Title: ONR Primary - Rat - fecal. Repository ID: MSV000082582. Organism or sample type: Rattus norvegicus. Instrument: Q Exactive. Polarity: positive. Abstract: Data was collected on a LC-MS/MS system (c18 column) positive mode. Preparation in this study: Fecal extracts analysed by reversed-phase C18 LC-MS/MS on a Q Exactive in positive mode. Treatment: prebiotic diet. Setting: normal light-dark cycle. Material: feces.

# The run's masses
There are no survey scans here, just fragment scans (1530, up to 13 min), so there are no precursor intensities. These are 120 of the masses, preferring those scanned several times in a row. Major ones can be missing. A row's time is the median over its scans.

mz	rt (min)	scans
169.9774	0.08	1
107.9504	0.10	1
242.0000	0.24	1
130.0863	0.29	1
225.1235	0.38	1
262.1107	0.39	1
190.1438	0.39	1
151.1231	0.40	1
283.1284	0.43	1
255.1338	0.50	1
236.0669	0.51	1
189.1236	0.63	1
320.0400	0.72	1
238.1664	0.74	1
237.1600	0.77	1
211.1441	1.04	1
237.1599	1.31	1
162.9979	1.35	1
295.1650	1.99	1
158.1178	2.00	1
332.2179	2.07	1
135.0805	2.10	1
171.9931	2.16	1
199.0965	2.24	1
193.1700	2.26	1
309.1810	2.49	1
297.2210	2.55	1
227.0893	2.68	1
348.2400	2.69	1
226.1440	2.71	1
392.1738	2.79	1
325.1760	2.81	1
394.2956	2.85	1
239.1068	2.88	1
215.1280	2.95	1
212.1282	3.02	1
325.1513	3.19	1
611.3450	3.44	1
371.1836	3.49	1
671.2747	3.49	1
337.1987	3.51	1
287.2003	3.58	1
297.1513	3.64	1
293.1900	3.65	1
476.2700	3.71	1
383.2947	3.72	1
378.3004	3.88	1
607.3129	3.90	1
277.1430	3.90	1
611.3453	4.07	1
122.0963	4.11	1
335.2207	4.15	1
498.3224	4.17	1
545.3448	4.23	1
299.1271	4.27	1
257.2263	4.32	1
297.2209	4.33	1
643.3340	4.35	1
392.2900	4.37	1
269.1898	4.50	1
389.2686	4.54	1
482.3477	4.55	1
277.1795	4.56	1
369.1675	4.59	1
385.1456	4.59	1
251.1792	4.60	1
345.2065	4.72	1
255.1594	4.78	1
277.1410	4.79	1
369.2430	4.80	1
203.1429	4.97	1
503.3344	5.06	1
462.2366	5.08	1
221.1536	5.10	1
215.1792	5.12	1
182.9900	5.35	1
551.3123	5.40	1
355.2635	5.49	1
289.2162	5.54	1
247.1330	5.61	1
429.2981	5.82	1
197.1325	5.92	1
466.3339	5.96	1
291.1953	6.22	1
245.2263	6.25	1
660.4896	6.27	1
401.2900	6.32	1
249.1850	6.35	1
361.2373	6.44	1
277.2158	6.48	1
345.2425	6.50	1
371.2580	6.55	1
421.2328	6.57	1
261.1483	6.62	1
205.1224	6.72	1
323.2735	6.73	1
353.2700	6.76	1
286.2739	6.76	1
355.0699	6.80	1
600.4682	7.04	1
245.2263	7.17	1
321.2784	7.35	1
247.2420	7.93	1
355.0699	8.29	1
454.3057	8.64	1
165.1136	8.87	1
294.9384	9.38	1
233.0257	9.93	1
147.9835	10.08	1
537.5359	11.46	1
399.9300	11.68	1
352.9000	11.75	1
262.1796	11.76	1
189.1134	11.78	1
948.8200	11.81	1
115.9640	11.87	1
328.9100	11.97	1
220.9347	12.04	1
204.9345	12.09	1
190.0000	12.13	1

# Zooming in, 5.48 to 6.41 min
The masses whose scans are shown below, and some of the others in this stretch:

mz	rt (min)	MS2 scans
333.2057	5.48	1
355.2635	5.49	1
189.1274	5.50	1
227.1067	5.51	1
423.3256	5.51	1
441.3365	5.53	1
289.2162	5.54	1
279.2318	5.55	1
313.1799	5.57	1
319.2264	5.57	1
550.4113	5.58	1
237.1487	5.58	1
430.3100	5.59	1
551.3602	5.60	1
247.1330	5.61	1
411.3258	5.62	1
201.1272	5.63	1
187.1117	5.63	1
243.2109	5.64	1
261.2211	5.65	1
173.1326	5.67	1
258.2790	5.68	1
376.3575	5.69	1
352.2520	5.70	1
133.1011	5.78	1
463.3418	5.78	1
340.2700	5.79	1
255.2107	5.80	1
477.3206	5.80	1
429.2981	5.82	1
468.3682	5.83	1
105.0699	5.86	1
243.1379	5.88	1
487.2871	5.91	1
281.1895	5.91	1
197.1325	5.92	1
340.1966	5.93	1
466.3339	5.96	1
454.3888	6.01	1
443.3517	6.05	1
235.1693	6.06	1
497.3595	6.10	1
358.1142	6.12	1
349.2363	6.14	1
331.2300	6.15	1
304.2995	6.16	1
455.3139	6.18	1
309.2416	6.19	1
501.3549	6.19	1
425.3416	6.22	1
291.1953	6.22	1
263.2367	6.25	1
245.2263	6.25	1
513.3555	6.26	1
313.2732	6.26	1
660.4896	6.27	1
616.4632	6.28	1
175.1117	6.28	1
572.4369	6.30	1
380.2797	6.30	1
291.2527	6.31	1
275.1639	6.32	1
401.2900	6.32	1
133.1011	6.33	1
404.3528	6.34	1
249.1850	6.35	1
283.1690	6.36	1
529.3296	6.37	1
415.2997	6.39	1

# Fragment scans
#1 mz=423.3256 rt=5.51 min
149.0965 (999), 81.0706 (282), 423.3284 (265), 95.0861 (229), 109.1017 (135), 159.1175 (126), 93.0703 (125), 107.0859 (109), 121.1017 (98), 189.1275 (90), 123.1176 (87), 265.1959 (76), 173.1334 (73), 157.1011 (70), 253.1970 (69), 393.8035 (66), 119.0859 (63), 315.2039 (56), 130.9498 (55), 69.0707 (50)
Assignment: Best ion formula, uncertain: C29H43O2+.
Annotated peaks:
- 69.0707 C5H9+
- 81.0706 C6H9+
- 93.0703 C7H9+
- 95.0861 C7H11+
- 107.0859 C8H11+
- 109.1017 C8H13+
- 119.0859 C9H11+
- 121.1017 C9H13+
- 123.1176 C9H15+
- 149.0965 C10H13O+
- 157.1011 C12H13+
- 159.1175 C12H15+
- 173.1334 C13H17+
- 189.1275 C13H17O+
- 265.1959 C20H25+
- 423.3284 C29H43O2+ precursor

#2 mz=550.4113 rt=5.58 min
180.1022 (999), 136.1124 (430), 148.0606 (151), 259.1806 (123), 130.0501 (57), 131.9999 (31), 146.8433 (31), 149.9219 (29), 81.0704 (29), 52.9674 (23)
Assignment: Fragments with one fitting formula: 148.0606 C5H10NO4+, 136.1124 C9H14N+, 130.0501 C5H8NO3+. Formula candidates: C32H56NO6+ 0.37. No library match.

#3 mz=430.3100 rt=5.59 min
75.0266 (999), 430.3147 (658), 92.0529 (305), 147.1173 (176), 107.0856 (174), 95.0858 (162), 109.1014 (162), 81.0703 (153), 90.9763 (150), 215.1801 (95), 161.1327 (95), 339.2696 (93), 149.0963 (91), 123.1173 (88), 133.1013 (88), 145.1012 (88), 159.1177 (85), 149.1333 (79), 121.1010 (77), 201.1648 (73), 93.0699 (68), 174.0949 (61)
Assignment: Fragments with one fitting formula: 161.1327 C12H17+, 149.1333 C11H17+, 149.0963 C10H13O+, 147.1173 C11H15+, 145.1012 C11H13+, 133.1013 C10H13+, 123.1173 C9H15+, 121.1010 C9H13+, 109.1014 C8H13+, 107.0856 C8H11+, 95.0858 C7H11+, 93.0699 C7H9+, 81.0703 C6H9+. No confident formula. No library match.

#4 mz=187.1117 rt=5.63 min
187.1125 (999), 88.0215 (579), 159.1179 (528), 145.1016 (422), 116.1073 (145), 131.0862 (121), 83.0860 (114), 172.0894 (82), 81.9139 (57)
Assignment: Ion formula C13H15O+; adduct and structure open. A better scan would help confirm this.
Annotated peaks:
- 83.0860 C6H11+
- 131.0862 C10H11+
- 145.1016 C11H13+
- 159.1179 C12H15+
- 172.0894 C12H12O+•
- 187.1125 C13H15O+ precursor

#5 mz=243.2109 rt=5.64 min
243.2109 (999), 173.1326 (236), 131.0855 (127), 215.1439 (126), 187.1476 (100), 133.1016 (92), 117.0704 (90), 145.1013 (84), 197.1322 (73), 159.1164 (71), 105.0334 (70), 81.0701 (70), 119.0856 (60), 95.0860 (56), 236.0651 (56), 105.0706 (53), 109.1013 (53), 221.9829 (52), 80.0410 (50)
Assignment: Best ion formula, uncertain: C18H27+.
Annotated peaks:
- 81.0701 C6H9+
- 95.0860 C7H11+
- 105.0706 C8H9+
- 109.1013 C8H13+
- 117.0704 C9H9+
- 119.0856 C9H11+
- 131.0855 C10H11+
- 133.1016 C10H13+
- 145.1013 C11H13+
- 159.1164 C12H15+
- 173.1326 C13H17+
- 187.1476 C14H19+
- 243.2109 C18H27+ precursor

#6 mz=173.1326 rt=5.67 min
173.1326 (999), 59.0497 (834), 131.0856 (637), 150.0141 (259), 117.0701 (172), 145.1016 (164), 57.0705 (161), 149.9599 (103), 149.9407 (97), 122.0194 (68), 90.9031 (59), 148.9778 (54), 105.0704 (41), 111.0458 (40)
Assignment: Ion formula C13H17+; adduct and structure open. A better scan would help confirm this.

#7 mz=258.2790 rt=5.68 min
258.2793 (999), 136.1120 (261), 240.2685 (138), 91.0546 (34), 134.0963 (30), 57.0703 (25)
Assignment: Likely formula C16H35NO ([M+H]+, ion C16H36NO+).

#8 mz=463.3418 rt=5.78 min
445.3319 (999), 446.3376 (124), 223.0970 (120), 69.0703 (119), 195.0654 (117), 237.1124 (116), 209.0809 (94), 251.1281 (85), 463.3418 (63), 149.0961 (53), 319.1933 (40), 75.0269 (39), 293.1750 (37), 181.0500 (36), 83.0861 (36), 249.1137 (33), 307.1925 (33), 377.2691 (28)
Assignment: Best ion formula, uncertain: C28H47O5+.
Annotated peaks:
- 69.0703 C5H9+
- 149.0961 C10H13O+
- 195.0654 C10H11O4+
- 209.0809 C11H13O4+
- 223.0970 C12H15O4+
- 237.1124 C13H17O4+
- 251.1281 C14H19O4+
- 445.3319 C28H45O4+
- 463.3418 C28H47O5+ precursor

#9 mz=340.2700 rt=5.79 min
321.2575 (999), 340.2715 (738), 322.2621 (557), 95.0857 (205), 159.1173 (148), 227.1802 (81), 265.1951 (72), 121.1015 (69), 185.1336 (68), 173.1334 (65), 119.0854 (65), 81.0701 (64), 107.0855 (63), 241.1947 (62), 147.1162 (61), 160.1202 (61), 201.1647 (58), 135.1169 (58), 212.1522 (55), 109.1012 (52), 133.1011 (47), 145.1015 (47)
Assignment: Fragments with one fitting formula: 135.1169 C10H15+, 121.1015 C9H13+, 119.0854 C9H11+, 109.1012 C8H13+, 107.0855 C8H11+, 95.0857 C7H11+, 81.0701 C6H9+. No confident formula. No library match.

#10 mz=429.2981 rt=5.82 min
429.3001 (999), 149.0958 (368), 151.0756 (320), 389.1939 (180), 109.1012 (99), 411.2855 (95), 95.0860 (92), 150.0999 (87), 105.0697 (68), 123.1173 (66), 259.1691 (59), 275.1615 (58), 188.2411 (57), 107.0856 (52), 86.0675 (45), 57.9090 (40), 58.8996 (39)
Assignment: Best ion formula, uncertain: C27H41O4+. A better scan would help confirm this.
Annotated peaks:
- 95.0860 C7H11+
- 105.0697 C8H9+
- 107.0856 C8H11+
- 109.1012 C8H13+
- 123.1173 C9H15+
- 149.0958 C10H13O+
- 151.0756 C9H11O2+
- 259.1691 C17H23O2+
- 429.3001 C27H41O4+ precursor

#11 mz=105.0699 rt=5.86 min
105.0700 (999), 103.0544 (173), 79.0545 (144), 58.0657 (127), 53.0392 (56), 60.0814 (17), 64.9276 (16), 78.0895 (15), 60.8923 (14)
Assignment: Ion formula C8H9+; adduct and structure open.

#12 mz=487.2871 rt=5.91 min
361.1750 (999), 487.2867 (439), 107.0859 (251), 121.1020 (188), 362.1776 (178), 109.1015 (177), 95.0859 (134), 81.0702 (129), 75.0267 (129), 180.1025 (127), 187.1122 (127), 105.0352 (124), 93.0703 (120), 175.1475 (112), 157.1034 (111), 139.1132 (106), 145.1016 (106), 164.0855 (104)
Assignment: Fragments with one fitting formula: 145.1016 C11H13+, 121.1020 C9H13+, 109.1015 C8H13+, 107.0859 C8H11+, 95.0859 C7H11+, 93.0703 C7H9+, 81.0702 C6H9+. No confident formula. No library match.

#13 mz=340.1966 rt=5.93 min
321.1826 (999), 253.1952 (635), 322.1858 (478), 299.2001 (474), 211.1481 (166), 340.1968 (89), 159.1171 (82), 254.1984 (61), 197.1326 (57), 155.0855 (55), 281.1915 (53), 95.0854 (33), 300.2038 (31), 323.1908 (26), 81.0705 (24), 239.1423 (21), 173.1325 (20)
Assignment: No confident formula. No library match.

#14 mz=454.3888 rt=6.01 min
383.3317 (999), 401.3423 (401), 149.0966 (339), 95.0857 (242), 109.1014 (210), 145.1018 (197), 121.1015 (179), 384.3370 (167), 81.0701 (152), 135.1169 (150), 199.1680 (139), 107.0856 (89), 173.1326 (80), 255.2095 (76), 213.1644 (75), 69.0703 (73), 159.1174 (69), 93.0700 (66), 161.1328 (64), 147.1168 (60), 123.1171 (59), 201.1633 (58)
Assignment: [M+NH4]+ of C27H48O4; a weak lead is 5beta-cholestane-3alpha,7alpha,12alpha,26-tetrol, CC(CO)CCCC(C)C1CCC2C3C(O)CC4CC(O)CCC4(C)C3CC(O)C12C or something close to it. Likely class: Steroids and steroid derivatives.
Structure candidates for C27H48O4 [M+NH4]+, most likely first:
- 5beta-cholestane-3alpha,7alpha,12alpha,26-tetrol, CC(CO)CCCC(C)C1CCC2C3C(O)CC4CC(O)CCC4(C)C3CC(O)C12C 0.14
- 5beta-Cholestane-3alpha,7alpha,12alpha,23-tetrol, CC(C)CC(O)CC(C)C1CCC2C3C(O)CC4CC(O)CCC4(C)C3CC(O)C12C 0.06
- 5beta-cholestane-3alpha,7alpha,12alpha,24-tetrol, CC(C)C(O)CCC(C)C1CCC2C3C(O)CC4CC(O)CCC4(C)C3CC(O)C12C 0.05
- CCC1C(O)C2C(CC(O)C3(C)C(C(C)CC(C)CO)CCC23)C2(C)CCC(O)CC12 0.04
- Cholestane-3,7,12,25-tetrol, CC(CCCC(C)(C)O)C1CCC2C3C(O)CC4CC(O)CCC4(C)C3CC(O)C12C 0.03
- not listed 0.68
Annotated peaks:
- 69.0703 C5H9+
- 81.0701 C6H9+
- 93.0700 C7H9+
- 95.0857 C7H11+
- 107.0856 C8H11+
- 109.1014 C8H13+
- 121.1015 C9H13+
- 123.1171 C9H15+
- 135.1169 C10H15+
- 145.1018 C11H13+
- 147.1168 C11H15+
- 149.0966 C10H13O+
- 159.1174 C12H15+
- 161.1328 C12H17+
- 173.1326 C13H17+
- 201.1633 C15H21+
- 213.1644 C16H21+
- 383.3317 C27H43O+
- 401.3423 C27H45O2+

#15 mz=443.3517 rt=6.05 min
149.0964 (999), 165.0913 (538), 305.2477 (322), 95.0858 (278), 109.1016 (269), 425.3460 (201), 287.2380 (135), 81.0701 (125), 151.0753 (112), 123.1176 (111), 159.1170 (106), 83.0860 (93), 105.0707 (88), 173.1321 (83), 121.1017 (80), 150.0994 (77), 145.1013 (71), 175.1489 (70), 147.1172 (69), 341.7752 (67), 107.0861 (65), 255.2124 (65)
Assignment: Likely formula C29H46O3 ([M+H]+, ion C29H47O3+).
Annotated peaks:
- 81.0701 C6H9+
- 83.0860 C6H11+
- 95.0858 C7H11+
- 105.0707 C8H9+
- 107.0861 C8H11+
- 109.1016 C8H13+
- 121.1017 C9H13+
- 123.1176 C9H15+
- 145.1013 C11H13+
- 147.1172 C11H15+
- 149.0964 C10H13O+
- 151.0753 C9H11O2+
- 159.1170 C12H15+
- 165.0913 C10H13O2+
- 173.1321 C13H17+
- 175.1489 C13H19+
- 287.2380 C20H31O+
- 305.2477 C20H33O2+

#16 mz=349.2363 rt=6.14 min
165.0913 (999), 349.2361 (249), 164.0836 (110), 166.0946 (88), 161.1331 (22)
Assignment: Tentatively 7'-Carboxy-alpha-chromanol, Cc1c(C)c2c(c(C)c1O)CCC(C)(CCCC(C)CCC(=O)O)O2 (C21H32O4, [M+H]+).
Structure candidates for C21H32O4 [M+H]+, most likely first:
- 7'-Carboxy-alpha-chromanol, Cc1c(C)c2c(c(C)c1O)CCC(C)(CCCC(C)CCC(=O)O)O2 0.69
- not listed 0.31
Annotated peaks:
- 164.0836 C10H12O2+•
- 165.0913 C10H13O2+
- 349.2361 C21H33O4+ precursor

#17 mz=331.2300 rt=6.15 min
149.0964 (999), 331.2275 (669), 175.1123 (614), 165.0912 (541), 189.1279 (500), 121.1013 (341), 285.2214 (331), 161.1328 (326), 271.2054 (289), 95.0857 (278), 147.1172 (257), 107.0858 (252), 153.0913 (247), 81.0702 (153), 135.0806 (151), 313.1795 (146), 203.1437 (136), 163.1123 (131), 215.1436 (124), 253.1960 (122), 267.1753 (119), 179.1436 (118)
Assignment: Fragments with one fitting formula: 121.1013 C9H13+, 107.0858 C8H11+, 95.0857 C7H11+, 81.0702 C6H9+. Formula candidates: C18H35O3S+ 0.39. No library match.

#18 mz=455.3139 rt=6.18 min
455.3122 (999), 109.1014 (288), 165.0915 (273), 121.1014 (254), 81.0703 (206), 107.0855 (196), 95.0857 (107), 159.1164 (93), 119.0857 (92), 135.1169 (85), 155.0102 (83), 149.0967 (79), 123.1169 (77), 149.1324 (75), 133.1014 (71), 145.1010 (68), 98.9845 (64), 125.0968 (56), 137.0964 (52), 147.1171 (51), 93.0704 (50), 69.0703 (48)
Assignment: Best ion formula, uncertain: C27H44NaO4+. A better scan would help confirm this.
Annotated peaks:
- 69.0703 C5H9+
- 81.0703 C6H9+
- 93.0704 C7H9+
- 95.0857 C7H11+
- 107.0855 C8H11+
- 109.1014 C8H13+
- 119.0857 C9H11+
- 121.1014 C9H13+
- 123.1169 C9H15+
- 125.0968 C8H13O+
- 133.1014 C10H13+
- 135.1169 C10H15+
- 137.0964 C9H13O+
- 145.1010 C11H13+
- 147.1171 C11H15+
- 149.0967 C10H13O+
- 149.1324 C11H17+
- 159.1164 C12H15+
- 165.0915 C10H13O2+
- 455.3122 C27H44NaO4+ precursor

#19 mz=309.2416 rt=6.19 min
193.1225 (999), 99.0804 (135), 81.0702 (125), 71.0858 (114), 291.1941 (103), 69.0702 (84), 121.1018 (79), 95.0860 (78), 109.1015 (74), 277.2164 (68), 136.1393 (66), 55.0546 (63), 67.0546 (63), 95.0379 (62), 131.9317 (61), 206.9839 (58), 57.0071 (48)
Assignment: Best ion formula, uncertain: C17H34NaO3+. Some main peaks are unassigned, so the spectrum may be mixed.

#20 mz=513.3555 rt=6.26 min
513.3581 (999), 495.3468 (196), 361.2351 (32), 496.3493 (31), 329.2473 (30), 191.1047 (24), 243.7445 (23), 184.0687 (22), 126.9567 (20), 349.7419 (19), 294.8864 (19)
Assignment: Best ion formula, uncertain: C30H50NaO5+.
Annotated peaks:
- 191.1047 C10H16NaO2+
- 329.2473 C22H33O2+
- 361.2351 C20H34NaO4+
- 495.3468 C30H48NaO4+
- 513.3581 C30H50NaO5+ precursor

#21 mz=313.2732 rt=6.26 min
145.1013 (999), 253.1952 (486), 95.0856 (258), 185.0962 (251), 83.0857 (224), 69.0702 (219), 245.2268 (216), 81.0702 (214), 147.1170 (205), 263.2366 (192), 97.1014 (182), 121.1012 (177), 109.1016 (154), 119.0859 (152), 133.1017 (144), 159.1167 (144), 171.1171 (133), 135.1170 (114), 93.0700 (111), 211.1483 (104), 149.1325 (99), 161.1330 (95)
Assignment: Probably FA 18:1;O methyl ester, C19H36O3, as [M+H]+.
Annotated peaks:
- 69.0702 C5H9+
- 81.0702 C6H9+
- 83.0857 C6H11+
- 93.0700 C7H9+
- 95.0856 C7H11+
- 97.1014 C7H13+
- 109.1016 C8H13+
- 119.0859 C9H11+
- 121.1012 C9H13+
- 133.1017 C10H13+
- 135.1170 C10H15+
- 145.1013 C11H13+
- 147.1170 C11H15+
- 149.1325 C11H17+
- 159.1167 C12H15+
- 161.1330 C12H17+
- 245.2268 C18H29+
- 263.2366 C18H31O+

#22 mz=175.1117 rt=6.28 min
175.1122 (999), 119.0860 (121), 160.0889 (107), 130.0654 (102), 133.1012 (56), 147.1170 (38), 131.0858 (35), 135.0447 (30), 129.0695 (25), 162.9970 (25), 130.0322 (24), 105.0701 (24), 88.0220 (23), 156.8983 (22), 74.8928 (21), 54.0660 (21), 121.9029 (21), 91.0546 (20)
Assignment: Best ion formula, uncertain: C12H15O+.
Structure candidates for C12H14O [M+H]+, most likely first:
- 5,6-dimethyl-3,4-dihydro-1H-naphthalen-2-one, Cc1ccc2c(c1C)CCC(=O)C2 0.06
- 7,8-dimethyl-3,4-dihydro-1H-naphthalen-2-one, Cc1ccc2c(c1C)CC(=O)CC2 0.06
- 10-ethylidenespiro[4.5]deca-6,8-dien-4-one, CC=C1C=CC=CC12CCCC2=O 0.06
- 2,6,7-trimethyl-2,3-dihydroinden-1-one, Cc1ccc2c(c1C)C(=O)C(C)C2 0.04
- not listed 0.78
Annotated peaks:
- 91.0546 C7H7+
- 105.0701 C8H9+
- 119.0860 C9H11+
- 129.0695 C10H9+
- 131.0858 C10H11+
- 133.1012 C10H13+
- 147.1170 C11H15+
- 160.0889 C11H12O+•
- 175.1122 C12H15O+ precursor

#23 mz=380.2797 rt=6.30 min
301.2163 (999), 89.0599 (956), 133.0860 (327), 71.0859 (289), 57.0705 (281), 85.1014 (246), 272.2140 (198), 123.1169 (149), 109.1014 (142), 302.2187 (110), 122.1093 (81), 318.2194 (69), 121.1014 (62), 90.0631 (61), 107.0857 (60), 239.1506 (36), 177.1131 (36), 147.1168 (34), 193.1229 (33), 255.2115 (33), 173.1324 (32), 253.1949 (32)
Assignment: Likely formula C22H34O4 ([M+NH4]+, ion C22H38NO4+).
Structure candidates for C22H34O4 [M+NH4]+, most likely first:
- CC12CCC3C(CCC4C(C)(C(=O)OCCO)CCCC34C)(CC1=O)C2 0.16
- CC(=O)OC1CC23CCC4C(C)(C(=O)O)CCCC4(C)C2CCC1(C)C3 0.07
- Dimethyl ent-16alpha-kaurane-17,19-dioate, COC(=O)C1CC23CCC4C(C)(C(=O)OC)CCCC4(C)C2CCC1C3 0.04
- not listed 0.73
Annotated peaks:
- 57.0705 C4H9+
- 71.0859 C5H11+
- 85.1014 C6H13+
- 107.0857 C8H11+
- 109.1014 C8H13+
- 121.1014 C9H13+
- 123.1169 C9H15+
- 272.2140 C19H28O+•
- 301.2163 C20H29O2+

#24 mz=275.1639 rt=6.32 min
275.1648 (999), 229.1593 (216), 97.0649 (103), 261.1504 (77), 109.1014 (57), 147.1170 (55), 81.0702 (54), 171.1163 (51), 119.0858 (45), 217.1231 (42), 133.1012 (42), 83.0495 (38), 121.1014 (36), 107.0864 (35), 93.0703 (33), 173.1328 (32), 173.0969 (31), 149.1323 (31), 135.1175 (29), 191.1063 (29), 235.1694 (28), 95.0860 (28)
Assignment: Likely formula C17H22O3 ([M+H]+, ion C17H23O3+).
Structure candidates for C17H22O3 [M+H]+, most likely first:
- CC12CCCC3(OC1=O)C2CC=C1CC(=O)CCC13C 0.23
- CC12CCC(=O)C=C1CCC1C2=CCCC1(C)C(=O)O 0.10
- not listed 0.67
Annotated peaks:
- 81.0702 C6H9+
- 83.0495 C5H7O+
- 93.0703 C7H9+
- 95.0860 C7H11+
- 97.0649 C6H9O+
- 107.0864 C8H11+
- 109.1014 C8H13+
- 119.0858 C9H11+
- 121.1014 C9H13+
- 133.1012 C10H13+
- 135.1175 C10H15+
- 147.1170 C11H15+
- 149.1323 C11H17+
- 171.1163 C13H15+
- 173.0969 C12H13O+
- 173.1328 C13H17+
- 191.1063 C12H15O2+
- 217.1231 C14H17O2+
- 229.1593 C16H21O+
- 275.1648 C17H23O3+ precursor

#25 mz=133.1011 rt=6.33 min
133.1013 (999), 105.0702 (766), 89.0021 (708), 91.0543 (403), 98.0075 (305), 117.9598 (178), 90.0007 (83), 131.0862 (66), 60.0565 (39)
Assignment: Ion formula C10H13+; adduct and structure open.

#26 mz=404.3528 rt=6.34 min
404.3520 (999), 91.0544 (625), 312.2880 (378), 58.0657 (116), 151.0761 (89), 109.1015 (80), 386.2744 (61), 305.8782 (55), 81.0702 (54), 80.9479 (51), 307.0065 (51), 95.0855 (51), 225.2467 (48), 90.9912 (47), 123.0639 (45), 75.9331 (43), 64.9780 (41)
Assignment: Best ion formula, uncertain: C26H46NO2+. A better scan would help confirm this.
Annotated peaks:
- 58.0657 C3H8N+
- 81.0702 C6H9+
- 91.0544 C7H7+
- 95.0855 C7H11+
- 109.1015 C8H13+
- 151.0761 C9H11O2+
- 404.3520 C26H46NO2+ precursor

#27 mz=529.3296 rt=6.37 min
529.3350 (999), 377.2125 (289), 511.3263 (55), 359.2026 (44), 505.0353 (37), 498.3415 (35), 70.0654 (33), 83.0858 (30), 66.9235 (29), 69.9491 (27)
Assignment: Fragments with one fitting formula: 83.0858 C6H11+, 70.0654 C4H8N+. No confident formula. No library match.

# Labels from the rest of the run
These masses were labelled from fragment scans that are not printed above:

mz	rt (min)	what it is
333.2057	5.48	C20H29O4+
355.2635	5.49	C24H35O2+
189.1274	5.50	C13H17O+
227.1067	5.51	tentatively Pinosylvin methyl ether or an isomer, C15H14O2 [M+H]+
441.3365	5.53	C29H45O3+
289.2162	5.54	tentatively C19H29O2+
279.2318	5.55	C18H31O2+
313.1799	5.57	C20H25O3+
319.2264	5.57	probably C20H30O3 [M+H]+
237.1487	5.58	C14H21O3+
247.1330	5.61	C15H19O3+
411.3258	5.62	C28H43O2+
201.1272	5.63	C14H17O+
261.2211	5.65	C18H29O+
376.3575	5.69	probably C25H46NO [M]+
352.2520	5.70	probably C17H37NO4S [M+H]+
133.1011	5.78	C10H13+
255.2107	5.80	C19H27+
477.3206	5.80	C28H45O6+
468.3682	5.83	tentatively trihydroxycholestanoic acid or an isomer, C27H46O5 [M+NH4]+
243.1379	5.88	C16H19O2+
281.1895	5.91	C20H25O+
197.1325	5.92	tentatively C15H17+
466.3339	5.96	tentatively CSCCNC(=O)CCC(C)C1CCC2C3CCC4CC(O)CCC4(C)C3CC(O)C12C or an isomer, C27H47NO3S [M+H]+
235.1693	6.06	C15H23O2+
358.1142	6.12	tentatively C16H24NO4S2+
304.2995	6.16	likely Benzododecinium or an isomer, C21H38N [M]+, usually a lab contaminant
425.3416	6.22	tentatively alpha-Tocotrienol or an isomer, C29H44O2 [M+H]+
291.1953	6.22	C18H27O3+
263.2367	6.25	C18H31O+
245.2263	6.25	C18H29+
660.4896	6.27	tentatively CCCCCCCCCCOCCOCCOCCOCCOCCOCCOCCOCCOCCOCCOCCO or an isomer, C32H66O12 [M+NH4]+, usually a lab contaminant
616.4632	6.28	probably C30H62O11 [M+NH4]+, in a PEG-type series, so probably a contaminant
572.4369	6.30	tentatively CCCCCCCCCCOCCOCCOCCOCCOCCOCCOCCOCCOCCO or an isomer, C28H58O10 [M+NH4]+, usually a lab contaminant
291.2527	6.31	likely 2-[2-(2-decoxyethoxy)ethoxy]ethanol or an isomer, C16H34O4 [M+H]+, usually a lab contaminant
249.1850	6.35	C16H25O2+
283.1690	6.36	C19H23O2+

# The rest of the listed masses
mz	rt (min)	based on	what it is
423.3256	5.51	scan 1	tentatively C29H43O2+
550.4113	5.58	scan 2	not assigned
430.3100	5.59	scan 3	not assigned
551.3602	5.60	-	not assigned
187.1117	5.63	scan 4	probably C13H15O+
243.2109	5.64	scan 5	tentatively C18H27+
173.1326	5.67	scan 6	probably C13H17+
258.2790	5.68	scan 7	probably C16H35NO [M+H]+
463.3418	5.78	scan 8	tentatively C28H47O5+
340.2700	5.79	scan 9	not assigned
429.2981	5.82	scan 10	tentatively C27H41O4+
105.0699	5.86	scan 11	probably C8H9+
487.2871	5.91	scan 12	not assigned
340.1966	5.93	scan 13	not assigned
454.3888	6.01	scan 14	tentatively 5beta-cholestane-3alpha,7alpha,12alpha,26-tetrol or an isomer, C27H48O4 [M+NH4]+
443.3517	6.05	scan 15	probably C29H46O3 [M+H]+
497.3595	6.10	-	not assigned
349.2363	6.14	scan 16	tentatively 7'-Carboxy-alpha-chromanol, C21H32O4 [M+H]+
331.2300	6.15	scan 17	not assigned
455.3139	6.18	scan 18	tentatively C27H44NaO4+
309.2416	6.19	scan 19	tentatively C17H34NaO3+ (the spectrum may be mixed)
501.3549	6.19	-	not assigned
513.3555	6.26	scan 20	tentatively C30H50NaO5+
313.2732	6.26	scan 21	likely FA 18:1;O methyl ester, C19H36O3 [M+H]+
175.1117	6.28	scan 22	tentatively C12H15O+
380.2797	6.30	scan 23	probably C22H34O4 [M+NH4]+
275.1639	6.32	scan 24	probably C17H22O3 [M+H]+
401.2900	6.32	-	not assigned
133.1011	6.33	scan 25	probably C10H13+
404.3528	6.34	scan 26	tentatively C26H46NO2+
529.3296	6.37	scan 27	not assigned
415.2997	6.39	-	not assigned